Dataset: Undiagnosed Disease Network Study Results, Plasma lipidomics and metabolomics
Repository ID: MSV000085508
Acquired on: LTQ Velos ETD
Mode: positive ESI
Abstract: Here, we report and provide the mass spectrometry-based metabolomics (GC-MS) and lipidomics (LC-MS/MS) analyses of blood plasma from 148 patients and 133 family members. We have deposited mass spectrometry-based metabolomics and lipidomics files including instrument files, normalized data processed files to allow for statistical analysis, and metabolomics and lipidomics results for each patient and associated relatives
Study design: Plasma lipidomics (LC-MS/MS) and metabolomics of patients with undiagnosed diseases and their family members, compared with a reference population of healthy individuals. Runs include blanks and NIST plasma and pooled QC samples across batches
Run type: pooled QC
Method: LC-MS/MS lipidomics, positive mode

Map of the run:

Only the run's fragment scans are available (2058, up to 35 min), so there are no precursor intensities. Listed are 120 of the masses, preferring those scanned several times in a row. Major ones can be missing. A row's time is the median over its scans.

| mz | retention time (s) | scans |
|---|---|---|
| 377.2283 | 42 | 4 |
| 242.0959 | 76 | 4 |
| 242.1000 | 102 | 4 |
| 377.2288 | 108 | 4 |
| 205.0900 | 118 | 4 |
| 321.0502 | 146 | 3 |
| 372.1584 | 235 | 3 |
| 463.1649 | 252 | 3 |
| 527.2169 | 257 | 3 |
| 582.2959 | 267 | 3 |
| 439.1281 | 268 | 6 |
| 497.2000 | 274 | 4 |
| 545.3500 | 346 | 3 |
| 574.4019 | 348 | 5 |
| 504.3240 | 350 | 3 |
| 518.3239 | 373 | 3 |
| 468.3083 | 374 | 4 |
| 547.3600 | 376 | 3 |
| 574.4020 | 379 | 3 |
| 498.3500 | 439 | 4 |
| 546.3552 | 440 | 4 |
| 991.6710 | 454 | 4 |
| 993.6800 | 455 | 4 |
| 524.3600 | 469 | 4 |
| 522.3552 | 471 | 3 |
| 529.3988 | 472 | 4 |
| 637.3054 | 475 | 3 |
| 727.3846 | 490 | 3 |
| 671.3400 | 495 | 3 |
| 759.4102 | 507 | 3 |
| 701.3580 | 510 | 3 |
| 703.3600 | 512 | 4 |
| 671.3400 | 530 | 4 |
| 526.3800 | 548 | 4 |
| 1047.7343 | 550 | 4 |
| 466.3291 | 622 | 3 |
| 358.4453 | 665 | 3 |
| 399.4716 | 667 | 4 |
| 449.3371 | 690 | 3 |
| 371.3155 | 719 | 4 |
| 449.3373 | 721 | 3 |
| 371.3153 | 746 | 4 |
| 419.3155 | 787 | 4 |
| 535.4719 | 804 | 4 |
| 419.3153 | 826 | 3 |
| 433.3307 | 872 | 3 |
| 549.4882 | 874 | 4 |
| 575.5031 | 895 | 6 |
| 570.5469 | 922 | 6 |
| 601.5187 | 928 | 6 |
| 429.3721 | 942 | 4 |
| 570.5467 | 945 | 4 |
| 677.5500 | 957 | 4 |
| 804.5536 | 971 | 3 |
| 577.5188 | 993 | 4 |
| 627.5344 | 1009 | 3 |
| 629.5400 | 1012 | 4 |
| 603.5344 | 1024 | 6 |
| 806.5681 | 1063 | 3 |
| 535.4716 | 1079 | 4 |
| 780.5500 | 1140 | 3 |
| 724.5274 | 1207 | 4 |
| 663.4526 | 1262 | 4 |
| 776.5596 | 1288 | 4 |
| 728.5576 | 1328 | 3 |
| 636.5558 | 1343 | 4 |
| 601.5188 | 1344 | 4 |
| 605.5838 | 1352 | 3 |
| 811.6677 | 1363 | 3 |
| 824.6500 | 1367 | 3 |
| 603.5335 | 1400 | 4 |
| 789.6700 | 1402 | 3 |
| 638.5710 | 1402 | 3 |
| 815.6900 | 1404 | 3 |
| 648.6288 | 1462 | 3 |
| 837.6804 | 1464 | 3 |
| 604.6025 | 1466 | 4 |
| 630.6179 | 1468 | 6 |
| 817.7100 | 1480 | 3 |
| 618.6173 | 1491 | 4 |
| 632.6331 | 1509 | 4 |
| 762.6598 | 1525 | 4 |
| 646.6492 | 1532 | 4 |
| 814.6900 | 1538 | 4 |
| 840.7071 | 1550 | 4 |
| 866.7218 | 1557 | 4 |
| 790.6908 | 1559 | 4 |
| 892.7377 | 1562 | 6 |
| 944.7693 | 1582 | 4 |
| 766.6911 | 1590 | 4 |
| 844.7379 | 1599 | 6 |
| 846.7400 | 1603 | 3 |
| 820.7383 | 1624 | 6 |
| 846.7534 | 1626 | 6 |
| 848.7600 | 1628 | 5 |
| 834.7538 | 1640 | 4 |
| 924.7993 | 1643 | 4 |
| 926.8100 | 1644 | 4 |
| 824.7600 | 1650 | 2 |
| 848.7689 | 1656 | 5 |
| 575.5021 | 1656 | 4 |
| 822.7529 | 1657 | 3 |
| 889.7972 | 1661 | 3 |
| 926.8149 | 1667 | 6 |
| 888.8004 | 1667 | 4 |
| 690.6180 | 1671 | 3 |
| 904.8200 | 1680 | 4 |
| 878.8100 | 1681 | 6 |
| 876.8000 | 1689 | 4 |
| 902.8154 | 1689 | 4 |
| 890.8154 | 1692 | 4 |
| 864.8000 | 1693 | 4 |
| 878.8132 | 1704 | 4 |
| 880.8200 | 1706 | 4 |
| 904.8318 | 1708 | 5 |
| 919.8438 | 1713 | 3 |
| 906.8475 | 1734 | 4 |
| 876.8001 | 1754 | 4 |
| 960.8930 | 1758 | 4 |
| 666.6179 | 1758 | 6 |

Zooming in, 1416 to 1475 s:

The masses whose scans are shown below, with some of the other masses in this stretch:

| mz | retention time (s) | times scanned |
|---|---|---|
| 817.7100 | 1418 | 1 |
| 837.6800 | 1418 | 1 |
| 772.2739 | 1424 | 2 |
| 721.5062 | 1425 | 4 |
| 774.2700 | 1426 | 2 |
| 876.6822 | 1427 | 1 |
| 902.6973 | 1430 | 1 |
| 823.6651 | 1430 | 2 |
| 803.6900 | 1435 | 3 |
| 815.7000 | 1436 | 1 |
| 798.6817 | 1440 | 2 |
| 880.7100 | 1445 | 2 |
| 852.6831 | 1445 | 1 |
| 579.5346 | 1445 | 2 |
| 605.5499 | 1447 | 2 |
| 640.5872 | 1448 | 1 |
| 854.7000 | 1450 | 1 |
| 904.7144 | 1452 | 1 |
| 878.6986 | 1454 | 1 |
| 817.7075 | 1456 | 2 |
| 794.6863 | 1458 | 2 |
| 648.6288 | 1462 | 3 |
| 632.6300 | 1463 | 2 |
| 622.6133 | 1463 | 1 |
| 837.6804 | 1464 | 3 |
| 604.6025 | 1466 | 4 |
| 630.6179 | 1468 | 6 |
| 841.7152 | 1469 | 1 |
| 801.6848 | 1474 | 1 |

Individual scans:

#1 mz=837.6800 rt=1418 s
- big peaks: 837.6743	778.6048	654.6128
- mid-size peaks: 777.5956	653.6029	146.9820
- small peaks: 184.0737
Composition C47H95N2NaO6P+; not identified further.

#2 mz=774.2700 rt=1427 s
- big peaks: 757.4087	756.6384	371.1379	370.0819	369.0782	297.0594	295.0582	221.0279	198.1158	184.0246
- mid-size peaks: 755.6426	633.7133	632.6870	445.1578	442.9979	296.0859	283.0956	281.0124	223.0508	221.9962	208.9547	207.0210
Reads as siloxane background ion. This scan alone may not settle the call.

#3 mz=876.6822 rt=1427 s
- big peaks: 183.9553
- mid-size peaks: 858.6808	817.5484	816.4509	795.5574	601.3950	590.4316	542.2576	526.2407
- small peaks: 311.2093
Best ion formula, uncertain: C52H95NO7P+. This scan alone may not settle the call.
Annotated peaks: 590.4316 C35H61NO4P+

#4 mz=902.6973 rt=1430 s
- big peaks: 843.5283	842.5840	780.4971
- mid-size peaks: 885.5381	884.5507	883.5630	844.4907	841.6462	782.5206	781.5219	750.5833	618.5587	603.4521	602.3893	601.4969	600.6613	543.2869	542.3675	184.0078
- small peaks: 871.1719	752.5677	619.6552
Best ion formula, uncertain: C54H97NO7P+. This scan alone may not settle the call.

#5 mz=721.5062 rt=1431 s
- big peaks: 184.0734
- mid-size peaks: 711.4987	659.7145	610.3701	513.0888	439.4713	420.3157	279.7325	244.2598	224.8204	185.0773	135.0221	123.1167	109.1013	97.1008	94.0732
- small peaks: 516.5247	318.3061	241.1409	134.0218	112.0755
Low-mass fragments fit 123.1167 C9H15+, 109.1013 C8H13+, 97.1008 C7H13+.

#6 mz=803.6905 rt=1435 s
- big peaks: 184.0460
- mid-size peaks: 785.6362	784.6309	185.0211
Best ion formula, uncertain: C46H94N2O6P+. The selected precursor is its M+2 isotope peak.

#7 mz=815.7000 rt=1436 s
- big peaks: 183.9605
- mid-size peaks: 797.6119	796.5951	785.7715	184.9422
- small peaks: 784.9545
Best ion formula, uncertain: C47H96N2O6P+. Some main peaks are unassigned, so the spectrum may be mixed.

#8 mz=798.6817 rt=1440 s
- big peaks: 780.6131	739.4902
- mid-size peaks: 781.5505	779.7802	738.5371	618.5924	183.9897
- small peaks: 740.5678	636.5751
Composition C47H92NO8+; not identified further. This scan alone may not settle the call.

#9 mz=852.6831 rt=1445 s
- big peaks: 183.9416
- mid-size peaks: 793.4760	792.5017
Best ion formula, uncertain: C50H95NO7P+. This scan alone may not settle the call. Some main peaks are unassigned, so the spectrum may be mixed.

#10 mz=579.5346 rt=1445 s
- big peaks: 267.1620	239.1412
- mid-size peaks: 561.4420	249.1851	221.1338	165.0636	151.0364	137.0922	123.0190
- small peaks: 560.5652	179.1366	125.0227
Composition C37H71O4+; not identified further. This scan alone may not settle the call.

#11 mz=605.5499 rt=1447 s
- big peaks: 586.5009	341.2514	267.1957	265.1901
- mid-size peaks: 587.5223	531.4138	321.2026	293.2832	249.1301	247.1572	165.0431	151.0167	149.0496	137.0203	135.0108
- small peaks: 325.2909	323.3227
Composition C39H73O4+; not identified further. This scan alone may not settle the call. Some main peaks are unassigned, so the spectrum may be mixed.

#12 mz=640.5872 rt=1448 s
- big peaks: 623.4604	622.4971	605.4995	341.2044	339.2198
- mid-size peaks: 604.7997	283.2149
Best ion formula, uncertain: C39H78NO5+. Some main peaks are unassigned, so the spectrum may be mixed.

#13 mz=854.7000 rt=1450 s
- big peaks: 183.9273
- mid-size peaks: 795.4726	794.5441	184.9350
Best ion formula, uncertain: C50H97NO7P+. This scan alone may not settle the call. Some main peaks are unassigned, so the spectrum may be mixed.

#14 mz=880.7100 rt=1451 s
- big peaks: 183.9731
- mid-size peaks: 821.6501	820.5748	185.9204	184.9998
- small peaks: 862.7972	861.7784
Best ion formula, uncertain: C52H99NO7P+. This scan alone may not settle the call. Some main peaks are unassigned, so the spectrum may be mixed.

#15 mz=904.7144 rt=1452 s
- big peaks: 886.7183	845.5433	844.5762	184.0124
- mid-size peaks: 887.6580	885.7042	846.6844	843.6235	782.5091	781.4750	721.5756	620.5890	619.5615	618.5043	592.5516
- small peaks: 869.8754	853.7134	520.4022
Best ion formula, uncertain: C54H99NO7P+. This scan alone may not settle the call.

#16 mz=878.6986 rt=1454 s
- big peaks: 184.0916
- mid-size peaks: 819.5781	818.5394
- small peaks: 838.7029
Best ion formula, uncertain: C52H97NO7P+. This scan alone may not settle the call. Some main peaks are unassigned, so the spectrum may be mixed.

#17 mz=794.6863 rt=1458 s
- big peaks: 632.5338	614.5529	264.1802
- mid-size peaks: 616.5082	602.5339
Composition C48H92NO7+; not identified further. This scan alone may not settle the call.

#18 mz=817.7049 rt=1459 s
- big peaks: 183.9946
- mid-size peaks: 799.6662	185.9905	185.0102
Best ion formula, uncertain: C47H96N2O6P+. The selected precursor is its M+2 isotope peak.

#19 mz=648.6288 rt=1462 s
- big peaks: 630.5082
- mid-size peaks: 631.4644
Composition C42H82NO3+; not identified further. This scan alone may not settle the call. Some main peaks are unassigned, so the spectrum may be mixed.

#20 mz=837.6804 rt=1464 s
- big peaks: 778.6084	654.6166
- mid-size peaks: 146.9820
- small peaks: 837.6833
Probably SM 42:1;O2, C47H95N2O6P, as [M+Na]+.
Annotated peaks: 146.9820 C2H5NaO4P+; 778.6084 C44H86NNaO6P+ loss of C3H9N; 837.6833 C47H95N2NaO6P+ precursor

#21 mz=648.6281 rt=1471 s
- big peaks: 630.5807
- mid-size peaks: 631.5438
Composition C42H82NO3+; not identified further. This scan alone may not settle the call. Some main peaks are unassigned, so the spectrum may be mixed.

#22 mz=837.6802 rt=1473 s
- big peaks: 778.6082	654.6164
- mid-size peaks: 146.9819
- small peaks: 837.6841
Probably SM 42:1;O2, C47H95N2O6P, as [M+Na]+.
Annotated peaks: 146.9819 C2H5NaO4P+; 778.6082 C44H86NNaO6P+ loss of C3H9N; 837.6841 C47H95N2NaO6P+ precursor

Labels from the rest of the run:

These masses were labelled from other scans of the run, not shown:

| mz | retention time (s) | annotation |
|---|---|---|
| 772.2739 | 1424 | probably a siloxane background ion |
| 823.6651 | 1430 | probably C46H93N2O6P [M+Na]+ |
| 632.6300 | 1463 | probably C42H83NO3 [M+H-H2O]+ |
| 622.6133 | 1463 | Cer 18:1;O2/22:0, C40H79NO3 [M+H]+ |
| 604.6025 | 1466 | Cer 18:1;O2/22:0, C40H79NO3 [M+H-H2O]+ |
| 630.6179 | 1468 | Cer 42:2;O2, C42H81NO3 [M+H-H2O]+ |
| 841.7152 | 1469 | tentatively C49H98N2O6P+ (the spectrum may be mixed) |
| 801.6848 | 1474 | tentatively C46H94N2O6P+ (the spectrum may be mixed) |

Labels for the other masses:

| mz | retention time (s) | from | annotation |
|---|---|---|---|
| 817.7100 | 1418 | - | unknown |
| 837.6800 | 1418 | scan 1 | probably C47H95N2NaO6P+ |
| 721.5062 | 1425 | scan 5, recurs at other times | unknown (perhaps background, or a peak's tail) |
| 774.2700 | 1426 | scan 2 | probably a siloxane background ion |
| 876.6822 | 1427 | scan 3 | tentatively C52H95NO7P+ |
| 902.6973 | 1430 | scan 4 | tentatively C54H97NO7P+ |
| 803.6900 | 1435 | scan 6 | perhaps an isotope peak of C46H94N2O6P+ |
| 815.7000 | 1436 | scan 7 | tentatively C47H96N2O6P+ (the spectrum may be mixed) |
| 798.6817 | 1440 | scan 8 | probably C47H92NO8+ |
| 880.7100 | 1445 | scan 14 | tentatively C52H99NO7P+ (the spectrum may be mixed) |
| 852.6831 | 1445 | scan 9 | tentatively C50H95NO7P+ (the spectrum may be mixed) |
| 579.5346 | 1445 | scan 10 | probably C37H71O4+ |
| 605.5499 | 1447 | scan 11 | probably C39H73O4+ (the spectrum may be mixed) |
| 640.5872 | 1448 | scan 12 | tentatively C39H78NO5+ (the spectrum may be mixed) |
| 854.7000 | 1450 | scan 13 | tentatively C50H97NO7P+ (the spectrum may be mixed) |
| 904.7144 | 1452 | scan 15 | tentatively C54H99NO7P+ |
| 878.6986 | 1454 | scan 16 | tentatively C52H97NO7P+ (the spectrum may be mixed) |
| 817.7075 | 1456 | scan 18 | perhaps an isotope peak of C47H96N2O6P+ |
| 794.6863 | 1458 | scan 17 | probably C48H92NO7+ |
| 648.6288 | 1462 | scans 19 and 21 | probably C42H82NO3+ (the spectrum may be mixed) |
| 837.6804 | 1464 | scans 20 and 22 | likely SM 42:1;O2, C47H95N2O6P [M+Na]+ |